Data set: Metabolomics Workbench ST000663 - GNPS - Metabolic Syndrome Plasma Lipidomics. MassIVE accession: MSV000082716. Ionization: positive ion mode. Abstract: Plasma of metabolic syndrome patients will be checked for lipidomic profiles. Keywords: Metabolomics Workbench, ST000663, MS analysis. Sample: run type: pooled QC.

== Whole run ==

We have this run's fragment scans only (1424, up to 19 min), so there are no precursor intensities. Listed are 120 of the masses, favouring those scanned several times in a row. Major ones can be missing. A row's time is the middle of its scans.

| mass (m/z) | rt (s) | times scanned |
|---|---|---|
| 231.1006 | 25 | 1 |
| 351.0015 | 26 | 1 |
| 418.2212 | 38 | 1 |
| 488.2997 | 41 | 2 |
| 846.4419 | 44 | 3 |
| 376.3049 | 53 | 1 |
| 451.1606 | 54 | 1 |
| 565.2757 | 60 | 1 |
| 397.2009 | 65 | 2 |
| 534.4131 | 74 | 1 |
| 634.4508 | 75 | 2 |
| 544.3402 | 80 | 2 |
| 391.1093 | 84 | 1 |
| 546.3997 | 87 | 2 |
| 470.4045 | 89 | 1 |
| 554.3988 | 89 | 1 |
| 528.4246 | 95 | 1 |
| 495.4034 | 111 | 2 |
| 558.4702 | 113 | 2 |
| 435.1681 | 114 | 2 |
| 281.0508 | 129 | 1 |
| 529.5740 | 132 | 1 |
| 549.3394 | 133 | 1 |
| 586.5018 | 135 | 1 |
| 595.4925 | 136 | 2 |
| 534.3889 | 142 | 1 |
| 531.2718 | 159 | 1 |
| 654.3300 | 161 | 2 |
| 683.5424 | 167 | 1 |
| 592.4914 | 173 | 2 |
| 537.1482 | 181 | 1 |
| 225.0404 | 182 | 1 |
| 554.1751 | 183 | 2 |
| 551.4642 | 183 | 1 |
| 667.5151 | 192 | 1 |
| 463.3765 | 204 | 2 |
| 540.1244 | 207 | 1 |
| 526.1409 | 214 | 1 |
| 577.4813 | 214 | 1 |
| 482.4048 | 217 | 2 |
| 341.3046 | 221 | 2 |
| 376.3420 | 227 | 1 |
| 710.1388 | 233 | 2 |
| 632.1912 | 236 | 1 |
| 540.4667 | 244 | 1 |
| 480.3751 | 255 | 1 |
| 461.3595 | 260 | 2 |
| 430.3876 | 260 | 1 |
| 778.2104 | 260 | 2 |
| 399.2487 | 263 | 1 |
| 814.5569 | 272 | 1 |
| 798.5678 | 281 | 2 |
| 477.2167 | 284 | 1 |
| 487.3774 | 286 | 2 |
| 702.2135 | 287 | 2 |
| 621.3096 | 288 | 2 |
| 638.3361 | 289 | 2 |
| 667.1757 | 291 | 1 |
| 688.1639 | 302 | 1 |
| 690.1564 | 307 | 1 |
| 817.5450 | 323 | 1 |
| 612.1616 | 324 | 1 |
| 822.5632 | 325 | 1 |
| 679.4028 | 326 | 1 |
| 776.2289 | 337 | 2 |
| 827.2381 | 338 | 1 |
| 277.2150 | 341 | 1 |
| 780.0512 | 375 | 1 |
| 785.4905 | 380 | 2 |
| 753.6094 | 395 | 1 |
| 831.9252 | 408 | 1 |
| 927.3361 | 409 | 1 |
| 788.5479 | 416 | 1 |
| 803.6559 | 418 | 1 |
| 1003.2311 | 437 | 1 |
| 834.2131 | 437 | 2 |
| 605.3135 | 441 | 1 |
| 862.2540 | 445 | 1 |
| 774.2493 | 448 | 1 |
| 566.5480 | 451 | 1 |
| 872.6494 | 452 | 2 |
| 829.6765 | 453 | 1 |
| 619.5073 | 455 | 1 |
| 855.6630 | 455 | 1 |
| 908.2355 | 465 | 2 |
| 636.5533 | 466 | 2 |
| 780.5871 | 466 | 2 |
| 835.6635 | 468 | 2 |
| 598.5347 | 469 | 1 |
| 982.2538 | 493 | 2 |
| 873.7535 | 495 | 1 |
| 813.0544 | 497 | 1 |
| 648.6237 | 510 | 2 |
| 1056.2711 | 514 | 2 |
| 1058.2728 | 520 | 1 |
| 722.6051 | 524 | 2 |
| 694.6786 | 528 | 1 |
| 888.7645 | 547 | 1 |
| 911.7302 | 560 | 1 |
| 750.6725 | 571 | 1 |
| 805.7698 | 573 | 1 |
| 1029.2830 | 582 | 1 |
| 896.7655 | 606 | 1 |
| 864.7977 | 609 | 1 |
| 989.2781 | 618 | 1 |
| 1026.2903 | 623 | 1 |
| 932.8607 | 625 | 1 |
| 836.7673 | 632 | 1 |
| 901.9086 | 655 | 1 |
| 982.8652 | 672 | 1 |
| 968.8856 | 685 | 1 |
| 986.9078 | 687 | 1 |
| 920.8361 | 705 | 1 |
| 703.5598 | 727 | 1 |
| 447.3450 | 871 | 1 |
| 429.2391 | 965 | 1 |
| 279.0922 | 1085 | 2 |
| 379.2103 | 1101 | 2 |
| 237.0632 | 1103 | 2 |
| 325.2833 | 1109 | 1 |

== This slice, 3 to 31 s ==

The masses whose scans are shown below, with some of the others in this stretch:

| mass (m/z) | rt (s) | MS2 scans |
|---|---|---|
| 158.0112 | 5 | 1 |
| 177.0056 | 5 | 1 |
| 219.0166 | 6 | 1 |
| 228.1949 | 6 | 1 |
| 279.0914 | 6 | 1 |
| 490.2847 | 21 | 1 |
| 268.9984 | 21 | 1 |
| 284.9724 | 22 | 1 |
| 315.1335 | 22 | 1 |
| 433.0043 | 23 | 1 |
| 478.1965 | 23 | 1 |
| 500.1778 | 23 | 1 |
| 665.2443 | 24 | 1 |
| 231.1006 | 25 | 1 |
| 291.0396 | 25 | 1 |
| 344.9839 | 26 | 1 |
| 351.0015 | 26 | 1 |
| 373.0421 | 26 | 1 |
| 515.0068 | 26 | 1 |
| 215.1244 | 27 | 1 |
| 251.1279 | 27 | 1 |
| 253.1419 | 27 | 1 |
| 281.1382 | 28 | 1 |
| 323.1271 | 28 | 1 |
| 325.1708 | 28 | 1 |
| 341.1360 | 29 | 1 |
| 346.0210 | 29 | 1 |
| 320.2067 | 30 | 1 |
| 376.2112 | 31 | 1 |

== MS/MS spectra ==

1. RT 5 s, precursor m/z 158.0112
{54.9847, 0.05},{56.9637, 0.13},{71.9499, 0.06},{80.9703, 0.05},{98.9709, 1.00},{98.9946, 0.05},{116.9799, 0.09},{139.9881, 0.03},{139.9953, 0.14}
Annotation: Likely inorganic or metal-containing ion. Confidence 0.80.

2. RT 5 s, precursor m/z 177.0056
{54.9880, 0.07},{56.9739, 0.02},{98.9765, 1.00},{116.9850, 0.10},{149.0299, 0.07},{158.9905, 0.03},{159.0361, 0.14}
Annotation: Likely metal adduct ion. Confidence 0.59.

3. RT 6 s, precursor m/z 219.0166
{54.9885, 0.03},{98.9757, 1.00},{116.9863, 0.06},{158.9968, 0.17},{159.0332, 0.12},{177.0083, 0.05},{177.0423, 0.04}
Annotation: Likely metal adduct ion. Confidence 0.66.

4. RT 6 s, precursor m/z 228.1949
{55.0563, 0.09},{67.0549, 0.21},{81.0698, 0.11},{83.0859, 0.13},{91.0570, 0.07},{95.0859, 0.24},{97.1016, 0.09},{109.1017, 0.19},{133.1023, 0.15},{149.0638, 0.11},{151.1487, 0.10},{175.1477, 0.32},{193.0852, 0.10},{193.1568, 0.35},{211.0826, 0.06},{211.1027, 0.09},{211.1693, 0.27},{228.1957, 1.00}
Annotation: The ion is C13H26NO2+. Confidence 1.00. Class: Fatty Acyls.
Fragment ions: 67.0549 C5H7+ | 81.0698 C6H9+ | 83.0859 C6H11+ | 95.0859 C7H11+ | 97.1016 C7H13+ | 109.1017 C8H13+ | 133.1023 C10H13+ | 151.1487 C11H19+ (loss of C2H7NO2) | 175.1477 C13H19+ (loss of 2 H2O + NH3) | 211.1693 C13H23O2+ (loss of NH3) | 228.1957 C13H26NO2+ (precursor)

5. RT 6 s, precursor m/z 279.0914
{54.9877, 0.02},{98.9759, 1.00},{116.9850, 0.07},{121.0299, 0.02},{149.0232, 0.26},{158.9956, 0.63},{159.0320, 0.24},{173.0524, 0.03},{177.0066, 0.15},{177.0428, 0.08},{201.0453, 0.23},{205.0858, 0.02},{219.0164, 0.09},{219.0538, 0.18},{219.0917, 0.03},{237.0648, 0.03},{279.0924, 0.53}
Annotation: The ion is C18H16OP+. Some main peaks are unassigned, so the spectrum may be mixed.

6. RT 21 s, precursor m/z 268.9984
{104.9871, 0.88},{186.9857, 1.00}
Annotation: Likely inorganic or metal-containing ion. Confidence 0.80.

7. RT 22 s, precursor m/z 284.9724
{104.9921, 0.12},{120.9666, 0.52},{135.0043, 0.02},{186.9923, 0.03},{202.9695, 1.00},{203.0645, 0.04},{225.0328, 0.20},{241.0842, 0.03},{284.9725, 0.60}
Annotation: Likely inorganic or metal-containing ion. Confidence 0.80.

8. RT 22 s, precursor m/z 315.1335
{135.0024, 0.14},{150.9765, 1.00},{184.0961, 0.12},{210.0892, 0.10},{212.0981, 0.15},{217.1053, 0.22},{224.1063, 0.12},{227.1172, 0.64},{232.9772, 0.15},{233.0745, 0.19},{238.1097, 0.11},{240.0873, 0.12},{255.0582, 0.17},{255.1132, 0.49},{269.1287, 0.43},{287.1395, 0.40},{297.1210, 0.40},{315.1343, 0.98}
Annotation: Tentative composition C17H19N2O4+.

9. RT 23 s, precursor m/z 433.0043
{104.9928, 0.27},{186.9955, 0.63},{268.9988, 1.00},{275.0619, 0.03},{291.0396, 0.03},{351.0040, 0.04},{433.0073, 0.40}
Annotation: Reads as salt cluster ion (C10H15O10Na6+). Confidence 0.83.

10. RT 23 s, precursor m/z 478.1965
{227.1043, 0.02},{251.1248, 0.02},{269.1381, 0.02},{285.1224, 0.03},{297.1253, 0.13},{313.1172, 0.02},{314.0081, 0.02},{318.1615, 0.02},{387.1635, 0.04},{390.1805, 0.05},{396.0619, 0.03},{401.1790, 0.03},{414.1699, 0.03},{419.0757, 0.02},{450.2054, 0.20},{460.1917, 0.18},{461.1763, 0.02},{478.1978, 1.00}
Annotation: Tentative composition C26H28N3O6+. Confidence 0.55.
Fragment ions: 227.1043 C10H15N2O4+ | 251.1248 C9H19N2O6+ | 269.1381 C14H21O5+ | 285.1224 C16H17N2O3+ | 297.1253 C17H17N2O3+ | 313.1172 C17H17N2O4+ | 318.1615 C20H20N3O+ | 390.1805 C23H24N3O3+ (loss of C3H4O3) | 450.2054 C25H28N3O5+ (loss of CO) | 478.1978 C26H28N3O6+ (precursor)

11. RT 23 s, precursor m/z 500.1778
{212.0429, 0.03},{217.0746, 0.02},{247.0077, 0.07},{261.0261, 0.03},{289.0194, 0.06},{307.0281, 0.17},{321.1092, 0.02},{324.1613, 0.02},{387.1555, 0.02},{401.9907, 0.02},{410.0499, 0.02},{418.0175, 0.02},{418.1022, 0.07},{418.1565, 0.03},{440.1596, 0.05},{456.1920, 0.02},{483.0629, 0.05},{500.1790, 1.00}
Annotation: Tentative composition C26H27N3NaO6+. This ion alone may not settle the call. Confidence 0.83.
Fragment ions: 212.0429 C9H7N3NaO2+ | 217.0746 C13H10N2Na+ | 247.0077 C9H6NNaO6+• | 324.1613 C20H22NO3+ | 440.1596 C24H23N3NaO4+ (loss of C2H4O2) | 456.1920 C25H27N3NaO4+ (loss of CO2) | 500.1790 C26H27N3NaO6+ (precursor)

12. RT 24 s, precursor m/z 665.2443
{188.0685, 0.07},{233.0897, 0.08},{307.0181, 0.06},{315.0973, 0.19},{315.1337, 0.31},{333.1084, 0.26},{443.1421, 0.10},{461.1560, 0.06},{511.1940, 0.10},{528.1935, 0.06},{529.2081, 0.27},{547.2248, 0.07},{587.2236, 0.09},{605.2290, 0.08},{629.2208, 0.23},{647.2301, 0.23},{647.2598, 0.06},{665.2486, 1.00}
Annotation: Precursor loses C2H4O2 to 605.2290. No confident formula. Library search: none.

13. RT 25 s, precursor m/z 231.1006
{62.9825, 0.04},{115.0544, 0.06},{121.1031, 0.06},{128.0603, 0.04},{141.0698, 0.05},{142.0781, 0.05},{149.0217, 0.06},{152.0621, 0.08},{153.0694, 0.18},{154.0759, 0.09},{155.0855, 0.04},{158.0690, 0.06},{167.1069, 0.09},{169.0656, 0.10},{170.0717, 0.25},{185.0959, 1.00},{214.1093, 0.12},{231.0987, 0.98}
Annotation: Ion C14H15O3+; neutral C14H14O3, RDBE 8; structure open.
Fragment ions: 115.0544 C9H7+ | 141.0698 C11H9+ (loss of C3H6O3) | 153.0694 C12H9+ (loss of C2H6O3) | 169.0656 C12H9O+ (loss of C2H6O2) | 170.0717 C12H10O+• | 185.0959 C13H13O+ (loss of CH2O2)

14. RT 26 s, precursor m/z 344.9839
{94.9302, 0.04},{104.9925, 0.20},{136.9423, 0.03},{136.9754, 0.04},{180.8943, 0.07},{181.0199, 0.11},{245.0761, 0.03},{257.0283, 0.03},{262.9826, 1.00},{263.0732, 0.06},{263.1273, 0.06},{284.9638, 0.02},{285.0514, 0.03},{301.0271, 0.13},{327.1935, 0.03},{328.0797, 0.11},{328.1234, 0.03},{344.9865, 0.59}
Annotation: Likely inorganic or metal-containing ion. A better scan would help confirm this. Confidence 0.78.

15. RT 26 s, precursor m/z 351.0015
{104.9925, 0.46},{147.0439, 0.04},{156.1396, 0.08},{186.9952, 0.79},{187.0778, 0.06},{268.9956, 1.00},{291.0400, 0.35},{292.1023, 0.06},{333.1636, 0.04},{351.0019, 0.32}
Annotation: Reads as salt cluster ion (C8H12O8Na5+). Confidence 0.88.

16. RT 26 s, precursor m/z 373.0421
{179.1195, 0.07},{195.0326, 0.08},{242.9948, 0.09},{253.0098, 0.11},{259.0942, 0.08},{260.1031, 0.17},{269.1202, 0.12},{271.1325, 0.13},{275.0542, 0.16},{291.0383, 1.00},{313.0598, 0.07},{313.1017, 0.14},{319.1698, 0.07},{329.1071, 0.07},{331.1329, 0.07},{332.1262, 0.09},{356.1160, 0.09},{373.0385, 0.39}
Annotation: Tentative composition C16H12F2N2NaO3S+. This ion alone may not settle the call. Confidence 0.77.
Fragment ions: 195.0326 C10H5FN2Na+ | 275.0542 C15H12FO2S+ (loss of CFN2NaO)

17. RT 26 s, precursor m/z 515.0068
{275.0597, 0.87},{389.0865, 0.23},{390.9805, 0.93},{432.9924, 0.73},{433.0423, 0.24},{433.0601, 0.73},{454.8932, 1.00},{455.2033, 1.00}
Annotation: Reads as salt cluster ion (C12H18O12Na7+). A better scan would help confirm this. Confidence 0.90.

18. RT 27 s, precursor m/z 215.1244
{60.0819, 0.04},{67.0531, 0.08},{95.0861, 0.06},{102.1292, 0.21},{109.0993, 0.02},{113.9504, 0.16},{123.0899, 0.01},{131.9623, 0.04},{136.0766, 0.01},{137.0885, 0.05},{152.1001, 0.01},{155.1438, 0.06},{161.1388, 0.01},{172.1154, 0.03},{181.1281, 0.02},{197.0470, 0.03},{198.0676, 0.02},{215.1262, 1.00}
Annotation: No confident formula. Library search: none.

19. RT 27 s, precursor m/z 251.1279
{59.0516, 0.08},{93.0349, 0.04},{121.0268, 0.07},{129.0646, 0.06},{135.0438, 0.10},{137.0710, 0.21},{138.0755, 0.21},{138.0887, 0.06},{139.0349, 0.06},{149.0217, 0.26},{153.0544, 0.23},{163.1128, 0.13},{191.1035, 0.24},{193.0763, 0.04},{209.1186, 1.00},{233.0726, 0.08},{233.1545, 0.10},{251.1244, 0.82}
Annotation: Precursor loses C2H2O to 209.1186. By mass alone: 163.1128 C11H15O+. Formula candidates: C14H19O4+ 0.37. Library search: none.

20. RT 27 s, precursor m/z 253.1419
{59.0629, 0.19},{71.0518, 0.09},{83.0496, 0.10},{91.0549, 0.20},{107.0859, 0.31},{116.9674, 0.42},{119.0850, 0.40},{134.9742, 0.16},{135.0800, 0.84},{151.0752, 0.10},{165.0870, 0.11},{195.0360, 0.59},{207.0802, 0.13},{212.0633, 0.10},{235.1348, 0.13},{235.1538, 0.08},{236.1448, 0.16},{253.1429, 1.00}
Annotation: Tentative composition C14H21O4+. Confidence 0.78.
Fragment ions: 83.0496 C5H7O+ | 91.0549 C7H7+ | 107.0859 C8H11+ | 119.0850 C9H11+ | 135.0800 C9H11O+ | 151.0752 C9H11O2+ | 235.1348 C14H19O3+ (loss of H2O) | 253.1429 C14H21O4+ (precursor)

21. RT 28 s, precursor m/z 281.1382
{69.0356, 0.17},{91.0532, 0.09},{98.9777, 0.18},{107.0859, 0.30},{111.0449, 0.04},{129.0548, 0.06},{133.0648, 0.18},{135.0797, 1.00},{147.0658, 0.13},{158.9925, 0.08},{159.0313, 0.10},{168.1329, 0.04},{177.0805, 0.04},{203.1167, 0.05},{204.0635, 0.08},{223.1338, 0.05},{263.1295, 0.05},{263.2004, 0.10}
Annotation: Formula candidates: C15H21O5+ 0.88. Top candidate: [M+H]+ of C15H20O5. If C15H21O5+: assigned ions: 263.1295 C15H19O4+, 223.1338 C13H19O3+, 147.0658 C6H11O4+, 135.0797 C9H11O+, 133.0648 C9H9O+, 129.0548 C6H9O3+, 111.0449 C6H7O2+, 107.0859 C8H11+, 91.0532 C7H7+. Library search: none.

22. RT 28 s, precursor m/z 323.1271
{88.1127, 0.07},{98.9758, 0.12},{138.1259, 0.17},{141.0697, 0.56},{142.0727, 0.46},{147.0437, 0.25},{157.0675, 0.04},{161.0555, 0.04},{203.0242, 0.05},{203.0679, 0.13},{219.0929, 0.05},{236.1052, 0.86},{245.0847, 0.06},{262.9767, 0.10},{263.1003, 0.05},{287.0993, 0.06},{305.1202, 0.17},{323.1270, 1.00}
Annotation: Likely formula C20H18O4 ([M+H]+, ion C20H19O4+).

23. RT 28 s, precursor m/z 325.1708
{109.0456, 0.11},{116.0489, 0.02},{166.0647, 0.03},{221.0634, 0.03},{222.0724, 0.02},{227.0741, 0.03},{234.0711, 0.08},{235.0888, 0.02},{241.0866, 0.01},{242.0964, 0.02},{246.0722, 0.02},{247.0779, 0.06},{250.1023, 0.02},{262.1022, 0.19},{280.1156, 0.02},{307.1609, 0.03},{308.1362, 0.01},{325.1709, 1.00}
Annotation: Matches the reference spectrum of Citalopram. Formula C20H21FN2O, ion [M+H]+, structure CN(C)CCCC1(c2ccc(F)cc2)OCc2cc(C#N)ccc21. Compound class: Benzene and substituted derivatives.
Fragment ions: 109.0456 C7H6F+ fluorobenzyl | 116.0489 C8H6N+ | 166.0647 C12H8N+ | 221.0634 C15H8FN+• | 222.0724 C15H9FN+ | 227.0741 C14H10FNO+• | 242.0964 C15H13FNO+ (loss of C5H9N) | 247.0779 C17H10FN+• | 250.1023 C17H13FN+ (loss of C3H9NO) | 262.1022 C18H13FN+ | 307.1609 C20H20FN2+ (loss of H2O) | 325.1709 C20H22FN2O+ (precursor)

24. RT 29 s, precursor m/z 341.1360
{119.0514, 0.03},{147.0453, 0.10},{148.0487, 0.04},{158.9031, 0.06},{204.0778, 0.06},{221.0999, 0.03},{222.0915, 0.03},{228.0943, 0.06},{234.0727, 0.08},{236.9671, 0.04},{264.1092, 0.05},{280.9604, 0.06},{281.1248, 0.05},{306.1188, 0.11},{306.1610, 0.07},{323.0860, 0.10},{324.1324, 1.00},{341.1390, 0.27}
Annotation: Tentative composition C20H21O5+. This ion alone may not settle the call.

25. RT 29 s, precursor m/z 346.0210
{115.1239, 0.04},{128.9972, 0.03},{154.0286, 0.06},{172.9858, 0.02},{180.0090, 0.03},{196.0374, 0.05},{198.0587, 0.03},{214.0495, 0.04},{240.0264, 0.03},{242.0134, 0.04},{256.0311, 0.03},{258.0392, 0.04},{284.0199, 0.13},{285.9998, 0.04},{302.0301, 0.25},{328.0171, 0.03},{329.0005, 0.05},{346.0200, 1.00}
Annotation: Precursor loses C2H4O2 to 285.9998. By mass alone: 115.1239 C6H15N2+. No confident formula. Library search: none.

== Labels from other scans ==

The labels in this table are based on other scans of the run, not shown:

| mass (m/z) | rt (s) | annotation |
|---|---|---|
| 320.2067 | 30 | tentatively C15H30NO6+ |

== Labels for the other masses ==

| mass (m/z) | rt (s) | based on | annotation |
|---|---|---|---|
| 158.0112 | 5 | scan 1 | probably an inorganic or metal-containing ion |
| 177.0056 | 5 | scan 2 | probably a metal adduct ion |
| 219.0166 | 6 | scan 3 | probably a metal adduct ion |
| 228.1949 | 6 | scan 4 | C13H26NO2+ |
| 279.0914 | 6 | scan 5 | probably C18H16OP+ (the spectrum may be mixed) |
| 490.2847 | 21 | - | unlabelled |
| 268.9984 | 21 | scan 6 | probably an inorganic or metal-containing ion |
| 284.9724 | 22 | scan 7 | probably an inorganic or metal-containing ion |
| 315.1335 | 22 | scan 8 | tentatively C17H19N2O4+ |
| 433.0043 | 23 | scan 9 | probably a salt cluster ion |
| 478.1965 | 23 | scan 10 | tentatively C26H28N3O6+ |
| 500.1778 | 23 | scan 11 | tentatively C26H27N3NaO6+ |
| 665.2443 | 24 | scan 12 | unlabelled |
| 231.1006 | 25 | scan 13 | C14H15O3+ |
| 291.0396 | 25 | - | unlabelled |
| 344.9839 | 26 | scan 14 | probably an inorganic or metal-containing ion |
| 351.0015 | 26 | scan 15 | probably a salt cluster ion |
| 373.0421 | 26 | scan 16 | tentatively C16H12F2N2NaO3S+ |
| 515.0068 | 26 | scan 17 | probably a salt cluster ion |
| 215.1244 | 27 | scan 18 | unlabelled |
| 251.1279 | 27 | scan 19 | unlabelled |
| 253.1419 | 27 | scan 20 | tentatively C14H21O4+ |
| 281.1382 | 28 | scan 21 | unlabelled |
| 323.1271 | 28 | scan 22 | probably C20H18O4 [M+H]+ |
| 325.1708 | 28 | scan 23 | putatively Citalopram, C20H21FN2O [M+H]+ |
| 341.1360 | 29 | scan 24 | tentatively C20H21O5+ |
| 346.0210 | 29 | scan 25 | unlabelled |
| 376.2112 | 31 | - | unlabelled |